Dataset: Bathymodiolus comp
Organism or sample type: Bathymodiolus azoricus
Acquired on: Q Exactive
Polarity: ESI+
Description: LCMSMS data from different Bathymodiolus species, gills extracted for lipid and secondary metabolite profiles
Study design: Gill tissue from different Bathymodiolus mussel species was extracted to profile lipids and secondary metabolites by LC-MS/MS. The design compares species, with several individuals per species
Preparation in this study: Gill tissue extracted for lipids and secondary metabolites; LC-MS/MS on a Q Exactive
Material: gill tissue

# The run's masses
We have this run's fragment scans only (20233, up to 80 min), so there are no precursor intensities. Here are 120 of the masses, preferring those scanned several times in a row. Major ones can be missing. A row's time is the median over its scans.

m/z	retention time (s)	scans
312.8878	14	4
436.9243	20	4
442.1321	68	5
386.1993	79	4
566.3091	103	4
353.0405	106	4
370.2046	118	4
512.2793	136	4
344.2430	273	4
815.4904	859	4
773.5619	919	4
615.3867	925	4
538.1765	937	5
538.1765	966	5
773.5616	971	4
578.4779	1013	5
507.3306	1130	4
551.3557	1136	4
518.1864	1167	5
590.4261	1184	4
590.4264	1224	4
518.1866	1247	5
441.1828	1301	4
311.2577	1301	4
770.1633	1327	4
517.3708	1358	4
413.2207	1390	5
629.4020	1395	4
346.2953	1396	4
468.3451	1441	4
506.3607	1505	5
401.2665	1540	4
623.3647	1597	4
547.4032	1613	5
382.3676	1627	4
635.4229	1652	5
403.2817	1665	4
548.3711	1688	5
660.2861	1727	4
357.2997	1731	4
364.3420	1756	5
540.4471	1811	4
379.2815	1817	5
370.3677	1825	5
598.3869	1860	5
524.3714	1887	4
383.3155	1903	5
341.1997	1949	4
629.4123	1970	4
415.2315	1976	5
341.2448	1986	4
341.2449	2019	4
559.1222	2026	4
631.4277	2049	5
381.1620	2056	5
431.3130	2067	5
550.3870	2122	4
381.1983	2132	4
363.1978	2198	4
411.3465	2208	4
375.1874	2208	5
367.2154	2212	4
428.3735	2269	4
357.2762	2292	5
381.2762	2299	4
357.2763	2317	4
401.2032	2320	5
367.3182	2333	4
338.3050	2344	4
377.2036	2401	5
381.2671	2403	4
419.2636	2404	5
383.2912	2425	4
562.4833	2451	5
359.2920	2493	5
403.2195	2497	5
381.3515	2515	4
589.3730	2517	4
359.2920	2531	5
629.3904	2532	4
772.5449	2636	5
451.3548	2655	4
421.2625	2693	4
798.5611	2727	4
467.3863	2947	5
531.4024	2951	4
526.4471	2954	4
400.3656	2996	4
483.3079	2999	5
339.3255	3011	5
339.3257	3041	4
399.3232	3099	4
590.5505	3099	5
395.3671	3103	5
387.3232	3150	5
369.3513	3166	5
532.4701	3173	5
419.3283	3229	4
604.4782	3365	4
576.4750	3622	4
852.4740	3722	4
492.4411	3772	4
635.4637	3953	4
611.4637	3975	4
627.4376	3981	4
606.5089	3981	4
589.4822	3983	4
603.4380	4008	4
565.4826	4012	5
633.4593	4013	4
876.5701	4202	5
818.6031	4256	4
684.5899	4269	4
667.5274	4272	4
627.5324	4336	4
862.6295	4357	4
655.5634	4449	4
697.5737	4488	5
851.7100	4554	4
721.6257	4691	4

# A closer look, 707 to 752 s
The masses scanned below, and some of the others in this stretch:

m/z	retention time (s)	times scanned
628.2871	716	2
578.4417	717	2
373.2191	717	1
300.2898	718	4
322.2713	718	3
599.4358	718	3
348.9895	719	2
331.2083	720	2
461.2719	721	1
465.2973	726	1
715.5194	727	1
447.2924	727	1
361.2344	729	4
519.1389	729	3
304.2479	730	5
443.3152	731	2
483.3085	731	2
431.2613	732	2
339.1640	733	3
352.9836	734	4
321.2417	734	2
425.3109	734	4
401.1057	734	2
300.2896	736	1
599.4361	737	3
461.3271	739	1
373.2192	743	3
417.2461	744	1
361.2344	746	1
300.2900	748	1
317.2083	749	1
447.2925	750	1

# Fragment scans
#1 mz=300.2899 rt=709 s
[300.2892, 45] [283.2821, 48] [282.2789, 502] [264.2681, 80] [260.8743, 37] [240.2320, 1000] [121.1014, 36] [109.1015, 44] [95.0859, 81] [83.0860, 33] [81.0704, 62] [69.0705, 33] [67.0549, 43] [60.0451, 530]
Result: Composition C18H38NO2+; not identified further. Estimated probability 1.00.
Fragment ions: m/z 60.0451 C2H6NO+; m/z 67.0549 C5H7+; m/z 81.0704 C6H9+; m/z 95.0859 C7H11+; m/z 109.1015 C8H13+; m/z 240.2320 C15H30NO+ (C3H8O lost); m/z 282.2789 C18H36NO+ (H2O lost); m/z 300.2892 precursor

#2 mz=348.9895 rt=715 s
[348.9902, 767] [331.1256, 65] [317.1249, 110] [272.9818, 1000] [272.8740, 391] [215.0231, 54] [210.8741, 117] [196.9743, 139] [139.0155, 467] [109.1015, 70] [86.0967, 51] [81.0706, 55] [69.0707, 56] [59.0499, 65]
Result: Composition C9H18Cl3NaO4P+; not identified further.

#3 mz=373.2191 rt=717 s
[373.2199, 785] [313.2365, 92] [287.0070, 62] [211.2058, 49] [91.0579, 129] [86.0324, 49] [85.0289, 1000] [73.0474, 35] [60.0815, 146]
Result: Fragments with one fitting formula: 85.0289 C4H5O2+, 60.0815 C3H10N+. Commonly read as 85.0289 (the acylcarnitine marker), though other structures fit.

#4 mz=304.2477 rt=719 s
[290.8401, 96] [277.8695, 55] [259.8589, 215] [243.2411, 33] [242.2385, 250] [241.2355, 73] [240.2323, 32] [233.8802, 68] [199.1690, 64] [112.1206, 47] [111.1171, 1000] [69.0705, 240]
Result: Tentatively 2,2,4-Trimethyl-1,3-pentadienol diisobutyrate, CC(C)C(=O)OCC(C)(C)C(OC(=O)C(C)C)C(C)C (C16H30O4, [M+NH4]+). Estimated probability 0.69.
Fragment ions: m/z 69.0705 C5H9+; m/z 111.1171 C8H15+; m/z 199.1690 C12H23O2+
Candidates for C16H30O4 [M+NH4]+, with the chance of each: 2,2,4-Trimethyl-1,3-pentadienol diisobutyrate, CC(C)C(=O)OCC(C)(C)C(OC(=O)C(C)C)C(C)C 0.69; (3-butanoyloxy-2,2,4-trimethylpentyl) butanoate, CCCC(=O)OCC(C)(C)C(OC(=O)CCC)C(C)C 0.05; not listed 0.26

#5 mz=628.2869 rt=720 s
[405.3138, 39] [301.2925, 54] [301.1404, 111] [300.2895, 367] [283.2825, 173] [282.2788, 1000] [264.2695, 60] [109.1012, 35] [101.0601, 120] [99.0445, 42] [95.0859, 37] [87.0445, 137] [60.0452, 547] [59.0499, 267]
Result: Fragments with one fitting formula: 101.0601 C5H9O2+, 87.0445 C4H7O2+.

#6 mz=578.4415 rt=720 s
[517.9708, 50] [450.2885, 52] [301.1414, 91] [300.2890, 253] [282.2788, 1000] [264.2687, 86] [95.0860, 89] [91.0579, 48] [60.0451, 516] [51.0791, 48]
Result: Fragments with one fitting formula: 95.0860 C7H11+, 60.0451 C2H6NO+.

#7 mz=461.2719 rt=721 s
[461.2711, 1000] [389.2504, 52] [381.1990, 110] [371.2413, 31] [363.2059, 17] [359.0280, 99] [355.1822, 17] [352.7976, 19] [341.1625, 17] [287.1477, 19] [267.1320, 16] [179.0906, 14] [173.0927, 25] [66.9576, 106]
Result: Tentative composition C21H42NaO9+. This spectrum alone may not be enough to confirm it.

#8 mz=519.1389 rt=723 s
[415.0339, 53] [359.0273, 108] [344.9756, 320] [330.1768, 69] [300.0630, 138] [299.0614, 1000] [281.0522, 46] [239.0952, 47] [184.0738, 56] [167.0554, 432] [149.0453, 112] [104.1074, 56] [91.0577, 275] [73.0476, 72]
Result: Reads as siloxane background ion. Estimated probability 0.95.

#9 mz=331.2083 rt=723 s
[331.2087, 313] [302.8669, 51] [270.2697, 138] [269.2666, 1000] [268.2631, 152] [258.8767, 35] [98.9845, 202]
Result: Tentative composition C15H32NaO6+. Another ion of the same compound would help confirm this. Much of the strong signal is not assigned to this ion.

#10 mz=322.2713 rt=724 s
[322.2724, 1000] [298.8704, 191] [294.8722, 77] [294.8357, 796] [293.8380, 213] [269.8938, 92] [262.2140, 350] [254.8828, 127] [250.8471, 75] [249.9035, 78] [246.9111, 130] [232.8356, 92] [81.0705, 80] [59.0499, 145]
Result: Composition C18H37NNaO2+; not identified further. Another ion of the same compound would help confirm this.

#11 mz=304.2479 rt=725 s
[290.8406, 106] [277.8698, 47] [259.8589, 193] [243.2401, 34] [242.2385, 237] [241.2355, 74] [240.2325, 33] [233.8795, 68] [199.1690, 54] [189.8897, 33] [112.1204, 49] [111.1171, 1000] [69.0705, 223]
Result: Tentatively 2,2,4-Trimethyl-1,3-pentadienol diisobutyrate, CC(C)C(=O)OCC(C)(C)C(OC(=O)C(C)C)C(C)C (C16H30O4, [M+NH4]+). Estimated probability 0.69.
Fragment ions: m/z 69.0705 C5H9+; m/z 111.1171 C8H15+; m/z 199.1690 C12H23O2+
Candidates for C16H30O4 [M+NH4]+, with the chance of each: 2,2,4-Trimethyl-1,3-pentadienol diisobutyrate, CC(C)C(=O)OCC(C)(C)C(OC(=O)C(C)C)C(C)C 0.69; (3-butanoyloxy-2,2,4-trimethylpentyl) butanoate, CCCC(=O)OCC(C)(C)C(OC(=O)CCC)C(C)C 0.05; not listed 0.26

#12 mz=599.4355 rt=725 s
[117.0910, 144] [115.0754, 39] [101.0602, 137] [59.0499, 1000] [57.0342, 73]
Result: [M+H]+ of C30H62O11; a weak lead is CC(O)COC(C)COC(C)COC(C)COC(C)COCC(C)OCC(C)OCC(C)OCC(C)OCC(C)O or something close to it. Estimated probability 0.52. Likely class: Organooxygen compounds.
Fragment ions: m/z 57.0342 C3H5O+; m/z 59.0499 C3H7O+; m/z 101.0602 C5H9O2+; m/z 117.0910 C6H13O2+

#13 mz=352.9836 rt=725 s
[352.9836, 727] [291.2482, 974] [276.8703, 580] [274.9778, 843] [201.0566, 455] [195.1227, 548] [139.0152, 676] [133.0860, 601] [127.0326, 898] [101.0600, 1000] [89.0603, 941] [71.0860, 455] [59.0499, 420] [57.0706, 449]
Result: Fragments with one fitting formula: 133.0860 C6H13O3+, 101.0600 C5H9O2+, 89.0603 C4H9O2+, 71.0860 C5H11+, 59.0499 C3H7O+, 57.0706 C4H9+. Commonly read as 133.0860 (polyethylene glycol unit), 89.0603 (polyethylene glycol unit), though other structures fit.

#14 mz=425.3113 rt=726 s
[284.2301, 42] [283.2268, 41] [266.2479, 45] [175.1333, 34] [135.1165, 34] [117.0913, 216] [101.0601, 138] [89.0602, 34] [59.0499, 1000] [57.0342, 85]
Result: Likely PPG (7), CC(O)COC(C)COC(C)COC(C)COC(C)COC(C)COC(C)CO (C21H44O8, [M+H]+). Estimated probability 0.71. Likely class: Organooxygen compounds.
Fragment ions: m/z 57.0342 C3H5O+; m/z 59.0499 C3H7O+; m/z 101.0601 C5H9O2+; m/z 117.0913 C6H13O2+
Candidates for C21H44O8 [M+H]+, with the chance of each: PPG (7), CC(O)COC(C)COC(C)COC(C)COC(C)COC(C)COC(C)CO 0.71; not listed 0.29

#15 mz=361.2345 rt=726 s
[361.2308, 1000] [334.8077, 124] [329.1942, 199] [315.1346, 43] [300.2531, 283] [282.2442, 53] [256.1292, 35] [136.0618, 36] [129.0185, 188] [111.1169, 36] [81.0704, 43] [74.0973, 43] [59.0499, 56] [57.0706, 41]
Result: Fragments with one fitting formula: 136.0618 C5H6N5+, 129.0185 C5H5O4+, 111.1169 C8H15+, 81.0704 C6H9+, 59.0499 C3H7O+, 57.0706 C4H9+.

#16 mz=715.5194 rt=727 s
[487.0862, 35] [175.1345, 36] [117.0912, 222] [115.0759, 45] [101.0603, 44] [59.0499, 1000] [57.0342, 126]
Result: Likely PPG (12), CC(O)COC(C)COC(C)COC(C)COC(C)COC(C)COC(C)COC(C)COC(C)COC(C)COC(C)COC(C)CO (C36H74O13, [M+H]+). Estimated probability 0.89. Likely class: Organooxygen compounds.
Fragment ions: m/z 57.0342 C3H5O+; m/z 59.0499 C3H7O+; m/z 101.0603 C5H9O2+; m/z 115.0759 C6H11O2+; m/z 117.0912 C6H13O2+
Candidates for C36H74O13 [M+H]+, with the chance of each: PPG (12), CC(O)COC(C)COC(C)COC(C)COC(C)COC(C)COC(C)COC(C)COC(C)COC(C)COC(C)COC(C)CO 0.89; not listed 0.11

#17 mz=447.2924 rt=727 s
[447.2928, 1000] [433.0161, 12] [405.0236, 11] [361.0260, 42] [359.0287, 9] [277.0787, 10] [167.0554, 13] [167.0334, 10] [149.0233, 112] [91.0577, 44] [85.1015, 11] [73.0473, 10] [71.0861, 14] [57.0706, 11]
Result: Composition C21H44NaO8+; not identified further. Another ion of the same compound would help confirm this.

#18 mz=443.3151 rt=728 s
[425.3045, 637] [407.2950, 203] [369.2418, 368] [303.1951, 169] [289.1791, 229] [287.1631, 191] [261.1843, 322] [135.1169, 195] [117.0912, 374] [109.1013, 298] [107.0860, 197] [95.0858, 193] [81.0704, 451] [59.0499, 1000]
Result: Composition C28H43O4+; not identified further. Estimated probability 1.00.
Fragment ions: m/z 59.0499 C3H7O+; m/z 81.0704 C6H9+; m/z 95.0858 C7H11+; m/z 107.0860 C8H11+; m/z 109.1013 C8H13+; m/z 117.0912 C6H13O2+; m/z 135.1169 C10H15+; m/z 407.2950 C28H39O2+ (2 H2O lost)

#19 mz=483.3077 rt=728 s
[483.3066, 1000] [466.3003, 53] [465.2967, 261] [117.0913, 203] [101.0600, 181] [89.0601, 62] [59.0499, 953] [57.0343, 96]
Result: Fragments with one fitting formula: 117.0913 C6H13O2+, 101.0600 C5H9O2+, 89.0601 C4H9O2+.

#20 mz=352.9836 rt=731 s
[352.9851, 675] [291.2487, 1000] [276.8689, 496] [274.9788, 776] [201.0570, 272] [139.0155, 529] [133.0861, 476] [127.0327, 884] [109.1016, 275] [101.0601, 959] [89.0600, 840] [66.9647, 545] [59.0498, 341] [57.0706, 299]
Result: Fragments with one fitting formula: 133.0861 C6H13O3+, 109.1016 C8H13+, 101.0601 C5H9O2+, 89.0600 C4H9O2+, 59.0498 C3H7O+, 57.0706 C4H9+. Commonly read as 133.0861 (polyethylene glycol unit), 89.0600 (polyethylene glycol unit), though other structures fit.

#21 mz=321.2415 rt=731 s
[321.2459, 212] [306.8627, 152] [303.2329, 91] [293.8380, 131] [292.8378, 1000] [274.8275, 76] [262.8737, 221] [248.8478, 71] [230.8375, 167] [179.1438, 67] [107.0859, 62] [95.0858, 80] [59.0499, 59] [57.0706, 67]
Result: Fragments with one fitting formula: 107.0859 C8H11+, 95.0858 C7H11+, 59.0499 C3H7O+, 57.0706 C4H9+.

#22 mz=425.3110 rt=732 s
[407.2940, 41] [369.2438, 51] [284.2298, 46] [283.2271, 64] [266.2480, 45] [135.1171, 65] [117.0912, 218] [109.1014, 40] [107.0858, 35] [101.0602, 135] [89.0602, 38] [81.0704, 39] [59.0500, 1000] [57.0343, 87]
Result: Tentatively PPG (7), CC(O)COC(C)COC(C)COC(C)COC(C)COC(C)COC(C)CO (C21H44O8, [M+H]+). Estimated probability 0.70. Likely class: Organooxygen compounds.
Fragment ions: m/z 57.0343 C3H5O+; m/z 59.0500 C3H7O+; m/z 101.0602 C5H9O2+; m/z 109.1014 C8H13+; m/z 117.0912 C6H13O2+; m/z 135.1171 C10H15+
Candidates for C21H44O8 [M+H]+, with the chance of each: PPG (7), CC(O)COC(C)COC(C)COC(C)COC(C)COC(C)COC(C)CO 0.70; not listed 0.30

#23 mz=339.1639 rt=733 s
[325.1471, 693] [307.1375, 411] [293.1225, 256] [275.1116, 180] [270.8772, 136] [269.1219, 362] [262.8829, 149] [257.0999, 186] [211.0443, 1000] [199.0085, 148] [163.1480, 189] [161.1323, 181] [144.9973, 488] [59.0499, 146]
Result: Neutral losses: CH4O to 307.1375, C2H6O to 293.1225. Fragments with one fitting formula: 161.1323 C12H17+, 59.0499 C3H7O+.

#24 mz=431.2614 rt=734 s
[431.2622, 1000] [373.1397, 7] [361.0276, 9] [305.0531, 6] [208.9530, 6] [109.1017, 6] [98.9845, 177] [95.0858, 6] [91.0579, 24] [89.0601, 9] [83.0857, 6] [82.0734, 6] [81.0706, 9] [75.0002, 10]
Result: Tentative composition C20H40NaO8+. Another ion of the same compound would help confirm this. Estimated probability 0.88.
Fragment ions: m/z 81.0706 C6H9+; m/z 89.0601 C4H9O2+; m/z 431.2622 precursor

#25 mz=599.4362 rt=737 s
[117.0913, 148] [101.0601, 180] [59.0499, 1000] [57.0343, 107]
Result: [M+H]+ of C30H62O11; a weak lead is CC(O)COC(C)COC(C)COC(C)COC(C)COCC(C)OCC(C)OCC(C)OCC(C)OCC(C)O or something close to it. Estimated probability 0.52.
Fragment ions: m/z 57.0343 C3H5O+; m/z 59.0499 C3H7O+; m/z 101.0601 C5H9O2+; m/z 117.0913 C6H13O2+

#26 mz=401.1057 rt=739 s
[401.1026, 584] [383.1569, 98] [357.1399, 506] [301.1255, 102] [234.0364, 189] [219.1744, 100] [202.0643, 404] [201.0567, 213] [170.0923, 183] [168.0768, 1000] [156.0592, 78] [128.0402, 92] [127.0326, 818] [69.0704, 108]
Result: Tentative composition C14H21N6O4S2+. Estimated probability 0.54.
Fragment ions: m/z 69.0704 C5H9+; m/z 127.0326 C5H7N2S+; m/z 156.0592 C6H10N3S+; m/z 168.0768 C7H10N3O2+; m/z 170.0923 C7H12N3O2+; m/z 202.0643 C7H12N3O2S+; m/z 234.0364 C7H12N3O2S2+; m/z 401.1026 precursor
Candidates for C14H20N6O4S2 [M+H]+, with the chance of each: ovothiol A disulfide, Cn1cnc(SSc2ncn(C)c2CC(N)C(=O)O)c1CC(N)C(=O)O 0.45; not listed 0.55

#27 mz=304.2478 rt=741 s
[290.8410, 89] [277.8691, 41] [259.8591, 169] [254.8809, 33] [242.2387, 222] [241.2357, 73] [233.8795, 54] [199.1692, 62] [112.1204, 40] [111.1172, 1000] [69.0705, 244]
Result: Tentatively 2,2,4-Trimethyl-1,3-pentadienol diisobutyrate, CC(C)C(=O)OCC(C)(C)C(OC(=O)C(C)C)C(C)C (C16H30O4, [M+NH4]+). Estimated probability 0.69.
Fragment ions: m/z 69.0705 C5H9+; m/z 111.1172 C8H15+; m/z 199.1692 C12H23O2+
Candidates for C16H30O4 [M+NH4]+, with the chance of each: 2,2,4-Trimethyl-1,3-pentadienol diisobutyrate, CC(C)C(=O)OCC(C)(C)C(OC(=O)C(C)C)C(C)C 0.69; (3-butanoyloxy-2,2,4-trimethylpentyl) butanoate, CCCC(=O)OCC(C)(C)C(OC(=O)CCC)C(C)C 0.05; not listed 0.26

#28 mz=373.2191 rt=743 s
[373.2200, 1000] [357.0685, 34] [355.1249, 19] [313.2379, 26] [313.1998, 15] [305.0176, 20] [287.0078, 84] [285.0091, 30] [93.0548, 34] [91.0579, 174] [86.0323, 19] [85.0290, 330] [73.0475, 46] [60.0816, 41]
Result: Fragments with one fitting formula: 93.0548 C3H9O3+, 85.0290 C4H5O2+. Commonly read as 85.0290 (the acylcarnitine marker), though other structures fit.

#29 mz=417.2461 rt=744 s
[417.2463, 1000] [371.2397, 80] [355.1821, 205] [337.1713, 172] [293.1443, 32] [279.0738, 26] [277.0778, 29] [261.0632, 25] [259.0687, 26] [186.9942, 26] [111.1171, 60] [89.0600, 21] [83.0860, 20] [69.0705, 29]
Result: Fragments with one fitting formula: 111.1171 C8H15+, 89.0600 C4H9O2+, 83.0860 C6H11+, 69.0705 C5H9+.

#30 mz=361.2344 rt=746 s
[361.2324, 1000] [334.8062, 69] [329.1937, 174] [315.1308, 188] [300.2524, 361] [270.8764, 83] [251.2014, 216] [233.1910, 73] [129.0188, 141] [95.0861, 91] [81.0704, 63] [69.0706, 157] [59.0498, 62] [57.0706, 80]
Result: Fragments with one fitting formula: 129.0188 C5H5O4+, 95.0861 C7H11+, 81.0704 C6H9+, 69.0706 C5H9+, 59.0498 C3H7O+, 57.0706 C4H9+.

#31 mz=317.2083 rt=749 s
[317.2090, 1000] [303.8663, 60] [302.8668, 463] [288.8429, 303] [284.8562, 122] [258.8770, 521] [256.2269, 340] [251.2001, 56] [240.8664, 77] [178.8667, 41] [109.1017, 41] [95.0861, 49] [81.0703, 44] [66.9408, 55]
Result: Fragments with one fitting formula: 109.1017 C8H13+, 95.0861 C7H11+, 81.0703 C6H9+.

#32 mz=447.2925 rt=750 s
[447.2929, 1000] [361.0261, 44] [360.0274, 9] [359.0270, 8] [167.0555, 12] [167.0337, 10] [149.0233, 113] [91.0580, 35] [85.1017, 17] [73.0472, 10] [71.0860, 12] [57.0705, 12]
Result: Composition C21H44NaO8+; not identified further. Another ion of the same compound would help confirm this.

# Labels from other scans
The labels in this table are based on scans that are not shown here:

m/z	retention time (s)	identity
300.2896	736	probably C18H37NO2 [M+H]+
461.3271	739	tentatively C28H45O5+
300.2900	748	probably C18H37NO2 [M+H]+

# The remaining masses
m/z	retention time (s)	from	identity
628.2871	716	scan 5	unlabelled
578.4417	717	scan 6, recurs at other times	unlabelled (perhaps background, or a peak's tail)
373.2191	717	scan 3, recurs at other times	unlabelled (perhaps background, or a peak's tail)
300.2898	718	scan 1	C18H38NO2+
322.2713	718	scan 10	probably C18H37NNaO2+
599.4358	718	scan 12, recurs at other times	tentatively CC(O)COC(C)COC(C)COC(C)COC(C)COCC(C)OCC(C)OCC(C)OCC(C)OCC(C)O or an isomer, C30H62O11 [M+H]+, usually a lab contaminant (perhaps background, or a peak's tail)
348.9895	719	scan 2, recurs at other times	probably C9H18Cl3NaO4P+ (perhaps background, or a peak's tail)
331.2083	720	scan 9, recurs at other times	tentatively C15H32NaO6+ (the spectrum may be mixed) (perhaps background, or a peak's tail)
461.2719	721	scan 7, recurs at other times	tentatively C21H42NaO9+ (perhaps background, or a peak's tail)
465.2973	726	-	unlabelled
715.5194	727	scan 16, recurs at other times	likely PPG (12), C36H74O13 [M+H]+, usually a lab contaminant (perhaps background, or a peak's tail)
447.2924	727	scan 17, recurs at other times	probably C21H44NaO8+ (perhaps background, or a peak's tail)
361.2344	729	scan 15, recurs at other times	unlabelled (perhaps background, or a peak's tail)
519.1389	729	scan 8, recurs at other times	probably a siloxane background ion (perhaps background, or a peak's tail)
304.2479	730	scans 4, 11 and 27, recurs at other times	tentatively 2,2,4-Trimethyl-1,3-pentadienol diisobutyrate, C16H30O4 [M+NH4]+, usually a lab contaminant (perhaps background, or a peak's tail)
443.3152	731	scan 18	C28H43O4+
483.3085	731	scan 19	unlabelled
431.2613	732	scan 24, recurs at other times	tentatively C20H40NaO8+ (perhaps background, or a peak's tail)
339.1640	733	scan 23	unlabelled
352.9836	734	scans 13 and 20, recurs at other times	unlabelled (perhaps background, or a peak's tail)
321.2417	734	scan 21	unlabelled
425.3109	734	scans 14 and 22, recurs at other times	likely PPG (7), C21H44O8 [M+H]+, usually a lab contaminant (perhaps background, or a peak's tail)
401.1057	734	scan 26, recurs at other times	tentatively C14H21N6O4S2+ (perhaps background, or a peak's tail)
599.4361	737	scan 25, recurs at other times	tentatively CC(O)COC(C)COC(C)COC(C)COC(C)COCC(C)OCC(C)OCC(C)OCC(C)OCC(C)O or an isomer, C30H62O11 [M+H]+, usually a lab contaminant (perhaps background, or a peak's tail)
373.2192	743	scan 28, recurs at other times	unlabelled (perhaps background, or a peak's tail)
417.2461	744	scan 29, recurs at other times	unlabelled (perhaps background, or a peak's tail)
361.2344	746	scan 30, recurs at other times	unlabelled (perhaps background, or a peak's tail)
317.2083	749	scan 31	unlabelled
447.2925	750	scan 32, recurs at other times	probably C21H44NaO8+ (perhaps background, or a peak's tail)